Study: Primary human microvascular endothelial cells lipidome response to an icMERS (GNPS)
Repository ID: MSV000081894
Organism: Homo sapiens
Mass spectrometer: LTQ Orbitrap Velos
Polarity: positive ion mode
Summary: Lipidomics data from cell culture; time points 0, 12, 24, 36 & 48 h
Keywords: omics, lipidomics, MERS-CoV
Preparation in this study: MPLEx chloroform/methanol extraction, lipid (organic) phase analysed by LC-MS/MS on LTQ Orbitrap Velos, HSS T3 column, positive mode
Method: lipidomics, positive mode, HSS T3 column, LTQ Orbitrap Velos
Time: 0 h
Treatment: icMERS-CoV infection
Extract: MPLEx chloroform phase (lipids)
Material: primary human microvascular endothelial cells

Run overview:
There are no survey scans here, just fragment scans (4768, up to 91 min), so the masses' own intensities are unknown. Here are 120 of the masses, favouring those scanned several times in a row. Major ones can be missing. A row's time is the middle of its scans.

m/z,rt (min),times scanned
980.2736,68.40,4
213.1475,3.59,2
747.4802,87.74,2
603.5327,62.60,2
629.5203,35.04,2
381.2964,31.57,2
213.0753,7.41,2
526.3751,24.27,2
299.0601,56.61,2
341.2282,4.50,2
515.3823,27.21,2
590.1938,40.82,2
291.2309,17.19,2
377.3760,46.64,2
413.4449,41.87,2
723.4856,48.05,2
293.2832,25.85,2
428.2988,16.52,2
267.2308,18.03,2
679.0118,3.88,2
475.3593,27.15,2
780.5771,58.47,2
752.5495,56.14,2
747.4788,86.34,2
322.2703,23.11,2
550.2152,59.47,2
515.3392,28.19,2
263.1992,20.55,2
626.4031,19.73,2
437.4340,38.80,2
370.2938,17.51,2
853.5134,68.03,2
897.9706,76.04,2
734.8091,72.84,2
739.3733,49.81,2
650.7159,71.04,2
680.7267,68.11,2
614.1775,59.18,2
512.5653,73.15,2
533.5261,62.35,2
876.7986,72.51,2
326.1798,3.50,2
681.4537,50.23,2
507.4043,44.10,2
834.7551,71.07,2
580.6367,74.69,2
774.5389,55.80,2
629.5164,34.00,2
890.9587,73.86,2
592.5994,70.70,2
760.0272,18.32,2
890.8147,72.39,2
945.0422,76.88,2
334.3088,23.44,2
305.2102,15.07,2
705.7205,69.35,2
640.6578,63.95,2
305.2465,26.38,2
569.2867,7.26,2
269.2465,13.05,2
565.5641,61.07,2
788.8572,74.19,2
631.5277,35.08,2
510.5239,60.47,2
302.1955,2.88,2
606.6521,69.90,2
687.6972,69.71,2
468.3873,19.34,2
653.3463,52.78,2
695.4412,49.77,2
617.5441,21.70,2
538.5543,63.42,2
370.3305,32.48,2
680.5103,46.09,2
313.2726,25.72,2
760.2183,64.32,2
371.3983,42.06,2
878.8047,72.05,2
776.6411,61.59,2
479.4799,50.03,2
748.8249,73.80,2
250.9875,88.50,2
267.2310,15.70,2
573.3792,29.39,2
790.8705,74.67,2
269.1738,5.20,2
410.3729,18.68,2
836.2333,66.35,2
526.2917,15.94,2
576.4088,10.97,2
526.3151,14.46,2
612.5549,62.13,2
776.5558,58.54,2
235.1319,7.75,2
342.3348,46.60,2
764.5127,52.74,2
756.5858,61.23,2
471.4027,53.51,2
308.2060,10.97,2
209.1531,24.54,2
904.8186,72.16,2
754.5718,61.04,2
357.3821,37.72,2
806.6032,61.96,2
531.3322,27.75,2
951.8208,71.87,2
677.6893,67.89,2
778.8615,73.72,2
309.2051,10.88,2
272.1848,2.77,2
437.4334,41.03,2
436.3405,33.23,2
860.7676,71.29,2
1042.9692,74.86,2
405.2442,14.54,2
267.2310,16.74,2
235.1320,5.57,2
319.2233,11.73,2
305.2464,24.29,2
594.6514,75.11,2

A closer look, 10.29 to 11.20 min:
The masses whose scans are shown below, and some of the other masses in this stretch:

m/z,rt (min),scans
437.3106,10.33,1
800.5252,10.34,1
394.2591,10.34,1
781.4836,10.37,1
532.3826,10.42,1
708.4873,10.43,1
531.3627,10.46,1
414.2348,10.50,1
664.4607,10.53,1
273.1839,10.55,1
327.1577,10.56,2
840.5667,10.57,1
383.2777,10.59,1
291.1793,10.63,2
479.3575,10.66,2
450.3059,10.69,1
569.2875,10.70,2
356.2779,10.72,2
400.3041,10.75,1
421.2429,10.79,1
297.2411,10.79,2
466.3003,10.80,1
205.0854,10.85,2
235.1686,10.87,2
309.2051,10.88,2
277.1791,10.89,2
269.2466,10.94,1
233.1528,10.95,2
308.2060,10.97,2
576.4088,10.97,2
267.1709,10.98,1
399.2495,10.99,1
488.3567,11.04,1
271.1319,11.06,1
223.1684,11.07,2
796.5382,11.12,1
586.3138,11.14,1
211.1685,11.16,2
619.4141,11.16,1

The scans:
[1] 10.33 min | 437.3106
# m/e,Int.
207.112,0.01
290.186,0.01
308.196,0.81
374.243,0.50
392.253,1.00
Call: Neutral losses: C2H7N to 392.253. Assigned ions: 392.253 C21H34N3O4+, 374.243 C21H32N3O3+, 308.196 C16H26N3O3+. Ion formula probably C23H41N4O4+.

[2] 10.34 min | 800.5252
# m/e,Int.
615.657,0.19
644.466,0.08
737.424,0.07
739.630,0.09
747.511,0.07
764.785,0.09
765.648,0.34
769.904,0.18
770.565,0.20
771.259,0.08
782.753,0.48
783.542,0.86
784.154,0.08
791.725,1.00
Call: Ion formula probably C42H70N7O8+. Another ion of the same compound would help confirm this. Much of the strong signal is not assigned to this ion.

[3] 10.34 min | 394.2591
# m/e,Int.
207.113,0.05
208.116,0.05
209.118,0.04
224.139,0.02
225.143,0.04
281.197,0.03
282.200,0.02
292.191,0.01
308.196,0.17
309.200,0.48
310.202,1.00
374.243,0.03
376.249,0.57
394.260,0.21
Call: Neutral losses: H2O to 376.249. Ion formula probably C19H40NO5S+. A better scan would help confirm this.

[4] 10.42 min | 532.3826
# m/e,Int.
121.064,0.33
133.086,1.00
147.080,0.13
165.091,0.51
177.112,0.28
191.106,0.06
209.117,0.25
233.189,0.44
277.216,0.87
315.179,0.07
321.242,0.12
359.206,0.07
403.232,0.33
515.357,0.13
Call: Neutral losses: NH3 to 515.357. Assigned product ions: 403.232 C20H35O8+, 277.216 C18H29O2+, 233.189 C16H25O+, 165.091 C10H13O2+. [M+NH4]+ of C28H50O8, probably CC(C)(C)CC(C)(C)c1ccc(OCCOCCOCCOCCOCCOCCOCCO)cc1.
Structure candidates for C28H50O8 [M+NH4]+, most likely first: CC(C)(C)CC(C)(C)c1ccc(OCCOCCOCCOCCOCCOCCOCCO)cc1, p=74% | something else, p=26%

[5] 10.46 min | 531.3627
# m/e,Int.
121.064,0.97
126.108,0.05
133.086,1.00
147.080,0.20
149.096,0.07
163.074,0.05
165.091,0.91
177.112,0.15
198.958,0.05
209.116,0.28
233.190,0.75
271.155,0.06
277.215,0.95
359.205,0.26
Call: Fragment formulas: 277.215 C18H29O2+, 233.190 C16H25O+, 165.091 C10H13O2+, 121.064 C8H9O+. Ion formula probably C27H51N2O8+.
Structure candidates for C27H47NO8 [M+NH4]+, most likely first: CC(C)(C)CC(C)(C)c1ccc(OCCOCCOCCOCCOCCOCCOC(N)=O)cc1 (in silico), p=20% | something else, p=80%

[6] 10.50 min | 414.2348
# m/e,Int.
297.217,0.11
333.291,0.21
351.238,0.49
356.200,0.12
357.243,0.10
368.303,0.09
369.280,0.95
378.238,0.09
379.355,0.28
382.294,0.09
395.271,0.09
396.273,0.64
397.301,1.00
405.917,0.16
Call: Composition C21H33N3NaO4+; not identified further. Another ion of the same compound would help confirm this.

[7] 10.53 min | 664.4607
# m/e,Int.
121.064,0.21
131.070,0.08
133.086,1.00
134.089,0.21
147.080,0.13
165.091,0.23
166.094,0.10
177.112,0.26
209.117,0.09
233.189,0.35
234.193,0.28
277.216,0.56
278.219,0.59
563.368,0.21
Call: Peaks explained: 277.216 C18H29O2+, 133.086 C6H13O3+. [M+NH4]+ of C34H62O11; a weak lead is Oxtoxynol-10, CC(C)(C)CC(C)(C)c1ccc(OCCOCCOCCOCCOCCOCCOCCOCCOCCOCCO)cc1 or something close to it. Likely class: Benzene and substituted derivatives.
Structure candidates for C34H62O11 [M+NH4]+, most likely first: Oxtoxynol-10, CC(C)(C)CC(C)(C)c1ccc(OCCOCCOCCOCCOCCOCCOCCOCCOCCOCCO)cc1, p=36% | CCCCCCCCc1ccc(OCCOCCOCCOCCOCCOCCOCCOCCOCCOCCO)cc1, p=8% | CCCCCC(C)(C)c1ccc(OCCOCCOCCOCCOCCOCCOCCOCCOCCOCCO)cc1, p=5% | something else, p=51%

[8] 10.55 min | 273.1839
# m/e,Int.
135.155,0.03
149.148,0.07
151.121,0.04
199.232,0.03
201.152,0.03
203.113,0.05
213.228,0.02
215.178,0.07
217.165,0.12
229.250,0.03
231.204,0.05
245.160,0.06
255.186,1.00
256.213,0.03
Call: Composition C18H25O2+; not identified further. A better scan would help confirm this. Much of the strong signal is not assigned to this ion.

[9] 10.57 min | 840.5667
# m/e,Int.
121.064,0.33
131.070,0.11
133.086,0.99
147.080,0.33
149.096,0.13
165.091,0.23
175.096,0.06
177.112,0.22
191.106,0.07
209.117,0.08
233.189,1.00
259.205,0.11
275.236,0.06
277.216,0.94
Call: Assigned ions: 277.216 C18H29O2+, 233.189 C16H25O+, 165.091 C10H13O2+, 147.080 C10H11O+, 133.086 C6H13O3+, 121.064 C8H9O+. C42H82NO15+; most likely C42H78O15 as [M+NH4]+. No structure assigned.
Structure candidates for C42H78O15 [M+NH4]+, most likely first: Triton X-100.14, CC(C)(C)CC(C)(C)c1ccc(OCCOCCOCCOCCOCCOCCOCCOCCOCCOCCOCCOCCOCCOCCO)cc1, p=45% | CCCCCCCCc1ccc(OCCOCCOCCOCCOCCOCCOCCOCCOCCOCCOCCOCCOCCOCCO)cc1, p=15% | something else, p=40%

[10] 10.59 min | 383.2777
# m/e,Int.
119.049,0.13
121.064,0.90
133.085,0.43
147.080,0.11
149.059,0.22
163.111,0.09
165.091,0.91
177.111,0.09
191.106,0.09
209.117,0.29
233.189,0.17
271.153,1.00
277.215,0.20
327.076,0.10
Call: Assigned product ions: 277.215 C18H29O2+, 271.153 C14H23O5+, 209.117 C12H17O3+, 165.091 C10H13O2+, 149.059 C9H9O2+, 121.064 C8H9O+. [M+H]+ of C22H38O5, probably Triton X-45(n=4), CC(C)(C)CC(C)(C)c1ccc(OCCOCCOCCOCCO)cc1. Likely class: Benzene and substituted derivatives.
Structure candidates for C22H38O5 [M+H]+, most likely first: Triton X-45(n=4), CC(C)(C)CC(C)(C)c1ccc(OCCOCCOCCOCCO)cc1, p=75% | something else, p=25%

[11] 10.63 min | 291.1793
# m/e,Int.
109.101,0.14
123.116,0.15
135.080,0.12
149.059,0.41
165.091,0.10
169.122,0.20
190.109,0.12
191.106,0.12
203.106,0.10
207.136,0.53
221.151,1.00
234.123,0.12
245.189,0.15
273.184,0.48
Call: Ion formula probably C14H27O6+. This spectrum alone may not be enough to confirm it.

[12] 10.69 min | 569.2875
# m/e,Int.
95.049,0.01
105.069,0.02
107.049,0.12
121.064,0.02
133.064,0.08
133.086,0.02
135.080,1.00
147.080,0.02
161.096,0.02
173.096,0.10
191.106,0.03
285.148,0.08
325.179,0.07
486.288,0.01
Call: Fragments: 173.096 C12H13O+, 135.080 C9H11O+, 107.049 C7H7O+. [M+H]+ of C36H40O6; a weak lead is CC(C)(c1ccc(O)cc1)c1ccc(OCC(O)COc2ccc(C(C)(C)c3ccc(OCC4CO4)cc3)cc2)cc1 or something close to it. Likely class: Benzene and substituted derivatives.

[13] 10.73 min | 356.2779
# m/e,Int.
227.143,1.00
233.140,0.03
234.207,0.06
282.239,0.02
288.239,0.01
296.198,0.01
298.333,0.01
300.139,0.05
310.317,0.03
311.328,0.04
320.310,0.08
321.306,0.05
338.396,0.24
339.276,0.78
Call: Ion formula probably C20H38NO4+. A better scan would help confirm this. Much of the strong signal is not assigned to this ion.

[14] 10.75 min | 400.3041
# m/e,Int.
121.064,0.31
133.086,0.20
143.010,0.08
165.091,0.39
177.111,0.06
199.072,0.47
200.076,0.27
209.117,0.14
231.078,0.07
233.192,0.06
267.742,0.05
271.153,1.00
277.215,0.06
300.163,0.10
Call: Fragment formulas: 271.153 C14H23O5+, 165.091 C10H13O2+, 121.064 C8H9O+. Tentatively Triton X-45(n=4), CC(C)(C)CC(C)(C)c1ccc(OCCOCCOCCOCCO)cc1 (C22H38O5, [M+NH4]+).
Structure candidates for C22H38O5 [M+NH4]+, most likely first: Triton X-45(n=4), CC(C)(C)CC(C)(C)c1ccc(OCCOCCOCCOCCO)cc1, p=70% | something else, p=30%

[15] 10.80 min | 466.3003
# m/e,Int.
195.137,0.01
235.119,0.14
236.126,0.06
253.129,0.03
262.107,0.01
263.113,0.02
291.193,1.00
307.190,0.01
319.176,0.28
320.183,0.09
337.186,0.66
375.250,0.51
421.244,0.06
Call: No confident match or formula.

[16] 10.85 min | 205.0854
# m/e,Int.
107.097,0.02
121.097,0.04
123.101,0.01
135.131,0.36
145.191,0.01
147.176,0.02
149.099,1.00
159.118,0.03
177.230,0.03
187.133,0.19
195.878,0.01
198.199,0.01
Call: Composition C12H13O3+; not identified further. A better scan would help confirm this. Much of the strong signal is not assigned to this ion.

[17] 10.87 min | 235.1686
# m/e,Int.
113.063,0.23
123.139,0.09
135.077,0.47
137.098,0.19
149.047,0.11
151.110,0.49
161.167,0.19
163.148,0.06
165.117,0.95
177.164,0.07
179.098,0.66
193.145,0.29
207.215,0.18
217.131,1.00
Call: Ion formula probably C15H23O2+. A better scan would help confirm this. Much of the strong signal is not assigned to this ion.

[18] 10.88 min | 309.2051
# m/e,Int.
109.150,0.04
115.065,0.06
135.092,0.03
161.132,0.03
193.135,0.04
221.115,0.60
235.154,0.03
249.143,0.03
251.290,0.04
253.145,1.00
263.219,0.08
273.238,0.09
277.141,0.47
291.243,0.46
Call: Composition C18H29O4+; not identified further. A better scan would help confirm this.

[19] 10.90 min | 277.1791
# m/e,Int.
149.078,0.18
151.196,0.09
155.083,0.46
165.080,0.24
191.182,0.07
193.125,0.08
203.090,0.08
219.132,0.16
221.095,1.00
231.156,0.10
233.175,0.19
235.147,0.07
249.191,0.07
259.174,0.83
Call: Composition C17H25O3+; not identified further. A better scan would help confirm this. Much of the strong signal is not assigned to this ion.

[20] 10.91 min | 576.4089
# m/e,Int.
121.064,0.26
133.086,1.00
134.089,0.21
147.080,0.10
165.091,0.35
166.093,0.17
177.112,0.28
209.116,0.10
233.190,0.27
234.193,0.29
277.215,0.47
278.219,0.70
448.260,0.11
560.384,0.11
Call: Fragments: 277.215 C18H29O2+, 133.086 C6H13O3+. [M+NH4]+ of C30H54O9; a weak lead is Anapoe-X-114, CC(C)(C)CC(C)(C)c1ccc(OCCOCCOCCOCCOCCOCCOCCOCCO)cc1 or something close to it.
Structure candidates for C30H54O9 [M+NH4]+, most likely first: Anapoe-X-114, CC(C)(C)CC(C)(C)c1ccc(OCCOCCOCCOCCOCCOCCOCCOCCO)cc1, p=47% | CCCCCCCCc1ccc(OCCOCCOCCOCCOCCOCCOCCOCCO)cc1, p=8% | something else, p=45%

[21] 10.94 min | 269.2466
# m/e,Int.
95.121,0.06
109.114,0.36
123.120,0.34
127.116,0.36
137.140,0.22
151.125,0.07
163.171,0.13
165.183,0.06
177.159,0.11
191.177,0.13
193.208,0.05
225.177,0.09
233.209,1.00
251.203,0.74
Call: Ion formula probably C17H33O2+. A better scan would help confirm this. Much of the strong signal is not assigned to this ion.

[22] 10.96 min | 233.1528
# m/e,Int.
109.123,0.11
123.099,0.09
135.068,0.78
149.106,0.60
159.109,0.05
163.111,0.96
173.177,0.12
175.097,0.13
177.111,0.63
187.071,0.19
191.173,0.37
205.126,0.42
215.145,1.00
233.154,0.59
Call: Ion formula probably C15H21O2+. Much of the strong signal is not assigned to this ion.

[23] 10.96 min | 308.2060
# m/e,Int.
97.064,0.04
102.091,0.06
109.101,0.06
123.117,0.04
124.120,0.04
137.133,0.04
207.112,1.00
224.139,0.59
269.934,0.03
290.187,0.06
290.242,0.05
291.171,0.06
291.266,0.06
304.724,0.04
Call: Small ions: 102.091 C5H12NO+.

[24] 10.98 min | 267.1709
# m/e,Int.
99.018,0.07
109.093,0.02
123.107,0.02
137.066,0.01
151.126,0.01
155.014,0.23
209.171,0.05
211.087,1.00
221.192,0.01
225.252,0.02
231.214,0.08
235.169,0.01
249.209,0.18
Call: Composition C12H28O4P+; not identified further. A better scan would help confirm this. Much of the strong signal is not assigned to this ion.

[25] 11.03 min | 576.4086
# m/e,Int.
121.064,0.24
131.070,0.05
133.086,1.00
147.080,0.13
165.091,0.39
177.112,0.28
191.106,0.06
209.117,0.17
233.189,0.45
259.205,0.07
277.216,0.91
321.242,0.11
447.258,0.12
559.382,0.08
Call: Assigned ions: 277.216 C18H29O2+, 133.086 C6H13O3+. Tentatively Anapoe-X-114, CC(C)(C)CC(C)(C)c1ccc(OCCOCCOCCOCCOCCOCCOCCOCCO)cc1 (C30H54O9, [M+NH4]+).
Structure candidates for C30H54O9 [M+NH4]+, most likely first: Anapoe-X-114, CC(C)(C)CC(C)(C)c1ccc(OCCOCCOCCOCCOCCOCCOCCOCCO)cc1, p=61% | something else, p=39%

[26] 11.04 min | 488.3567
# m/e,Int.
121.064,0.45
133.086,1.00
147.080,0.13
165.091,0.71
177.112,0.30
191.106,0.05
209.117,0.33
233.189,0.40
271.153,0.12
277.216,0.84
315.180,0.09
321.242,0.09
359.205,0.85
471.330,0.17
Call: Neutral losses: NH3 to 471.330. Assigned ions: 359.205 C18H31O7+, 165.091 C10H13O2+. [M+NH4]+ of C26H46O7, probably CC(C)(C)CC(C)(C)c1ccc(OCCOCCOCCOCCOCCOCCO)cc1. Likely class: Benzene and substituted derivatives.
Structure candidates for C26H46O7 [M+NH4]+, most likely first: CC(C)(C)CC(C)(C)c1ccc(OCCOCCOCCOCCOCCOCCO)cc1, p=73% | something else, p=27%

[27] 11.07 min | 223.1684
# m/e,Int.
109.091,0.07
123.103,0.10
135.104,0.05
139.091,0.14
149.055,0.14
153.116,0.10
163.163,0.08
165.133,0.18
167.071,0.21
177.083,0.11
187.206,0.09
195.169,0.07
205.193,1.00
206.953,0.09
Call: Composition C14H23O2+; not identified further. A better scan would help confirm this.

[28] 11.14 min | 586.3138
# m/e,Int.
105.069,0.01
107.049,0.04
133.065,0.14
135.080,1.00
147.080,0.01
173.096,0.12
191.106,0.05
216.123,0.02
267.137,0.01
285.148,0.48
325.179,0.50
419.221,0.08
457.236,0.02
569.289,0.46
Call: Neutral losses: NH3 to 569.289. Peaks explained: 325.179 C21H25O3+, 135.080 C9H11O+. [M+NH4]+ of C36H40O6; a weak lead is CC(C)(c1ccc(O)cc1)c1ccc(OCC(O)COc2ccc(C(C)(C)c3ccc(OCC4CO4)cc3)cc2)cc1 or something close to it.
Structure candidates for C36H40O6 [M+NH4]+, most likely first: CC(C)(c1ccc(O)cc1)c1ccc(OCC(O)COc2ccc(C(C)(C)c3ccc(OCC4CO4)cc3)cc2)cc1, p=39% | CC1(C)c2ccc(cc2)OCC(O)COc2ccc(cc2)C(C)(C)c2ccc(cc2)OCC(O)COc2ccc1cc2, p=32% | something else, p=29%

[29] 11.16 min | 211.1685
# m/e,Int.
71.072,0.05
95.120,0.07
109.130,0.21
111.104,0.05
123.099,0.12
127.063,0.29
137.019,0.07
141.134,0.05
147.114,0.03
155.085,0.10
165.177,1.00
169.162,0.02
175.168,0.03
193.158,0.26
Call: Neutral losses: H2O to 193.158. Ion formula probably C13H23O2+. Much of the strong signal is not assigned to this ion.

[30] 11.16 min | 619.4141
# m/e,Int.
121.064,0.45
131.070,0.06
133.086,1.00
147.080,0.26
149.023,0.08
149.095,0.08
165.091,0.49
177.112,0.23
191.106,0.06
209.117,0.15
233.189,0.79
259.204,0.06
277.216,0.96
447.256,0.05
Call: Small ions: 149.095 C10H13O+, 133.086 C6H13O3+, 131.070 C6H11O3+, 121.064 C8H9O+. Formula candidates: C31H59N2O10+, score 0.48.

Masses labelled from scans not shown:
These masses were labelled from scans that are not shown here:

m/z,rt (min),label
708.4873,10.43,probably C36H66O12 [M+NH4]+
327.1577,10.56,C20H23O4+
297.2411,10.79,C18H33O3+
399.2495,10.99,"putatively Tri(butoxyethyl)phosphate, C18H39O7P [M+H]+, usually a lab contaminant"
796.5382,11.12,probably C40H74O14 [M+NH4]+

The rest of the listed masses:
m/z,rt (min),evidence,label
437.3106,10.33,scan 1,tentatively C23H41N4O4+
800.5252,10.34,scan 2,tentatively C42H70N7O8+ (the spectrum may be mixed)
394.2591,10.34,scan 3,tentatively C19H40NO5S+
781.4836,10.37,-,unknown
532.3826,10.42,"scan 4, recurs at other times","likely CC(C)(C)CC(C)(C)c1ccc(OCCOCCOCCOCCOCCOCCOCCO)cc1, C28H50O8 [M+NH4]+, usually a lab contaminant (perhaps background, or a peak's tail)"
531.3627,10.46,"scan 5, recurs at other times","tentatively C27H51N2O8+ (perhaps background, or a peak's tail)"
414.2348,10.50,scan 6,probably C21H33N3NaO4+
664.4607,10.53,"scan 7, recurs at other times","tentatively Oxtoxynol-10 or an isomer, C34H62O11 [M+NH4]+, usually a lab contaminant (perhaps background, or a peak's tail)"
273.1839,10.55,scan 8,probably C18H25O2+ (the spectrum may be mixed)
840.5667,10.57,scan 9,probably C42H78O15 [M+NH4]+
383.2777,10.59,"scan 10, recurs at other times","likely Triton X-45(n=4), C22H38O5 [M+H]+, usually a lab contaminant (perhaps background, or a peak's tail)"
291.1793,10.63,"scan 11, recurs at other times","tentatively C14H27O6+ (perhaps background, or a peak's tail)"
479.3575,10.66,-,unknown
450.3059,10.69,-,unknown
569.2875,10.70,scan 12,"tentatively CC(C)(c1ccc(O)cc1)c1ccc(OCC(O)COc2ccc(C(C)(C)c3ccc(OCC4CO4)cc3)cc2)cc1 or an isomer, C36H40O6 [M+H]+, usually a lab contaminant"
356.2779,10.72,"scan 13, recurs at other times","tentatively C20H38NO4+ (the spectrum may be mixed) (perhaps background, or a peak's tail)"
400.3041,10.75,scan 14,"tentatively Triton X-45(n=4), C22H38O5 [M+NH4]+, usually a lab contaminant"
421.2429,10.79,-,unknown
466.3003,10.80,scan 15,unknown
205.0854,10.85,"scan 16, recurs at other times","probably C12H13O3+ (the spectrum may be mixed) (perhaps background, or a peak's tail)"
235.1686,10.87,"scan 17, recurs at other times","tentatively C15H23O2+ (the spectrum may be mixed) (perhaps background, or a peak's tail)"
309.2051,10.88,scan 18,probably C18H29O4+
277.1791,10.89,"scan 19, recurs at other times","probably C17H25O3+ (the spectrum may be mixed) (perhaps background, or a peak's tail)"
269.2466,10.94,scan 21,tentatively C17H33O2+ (the spectrum may be mixed)
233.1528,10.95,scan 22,tentatively C15H21O2+ (the spectrum may be mixed)
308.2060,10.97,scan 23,unknown
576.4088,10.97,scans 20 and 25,"tentatively Anapoe-X-114 or an isomer, C30H54O9 [M+NH4]+, usually a lab contaminant"
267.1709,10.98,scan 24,probably C12H28O4P+ (the spectrum may be mixed)
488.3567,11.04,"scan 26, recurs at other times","likely CC(C)(C)CC(C)(C)c1ccc(OCCOCCOCCOCCOCCOCCO)cc1, C26H46O7 [M+NH4]+, usually a lab contaminant (perhaps background, or a peak's tail)"
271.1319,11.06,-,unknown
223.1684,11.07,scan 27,probably C14H23O2+
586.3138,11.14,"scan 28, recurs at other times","tentatively CC(C)(c1ccc(O)cc1)c1ccc(OCC(O)COc2ccc(C(C)(C)c3ccc(OCC4CO4)cc3)cc2)cc1 or an isomer, C36H40O6 [M+NH4]+, usually a lab contaminant (perhaps background, or a peak's tail)"
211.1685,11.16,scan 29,tentatively C13H23O2+ (the spectrum may be mixed)
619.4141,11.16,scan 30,unknown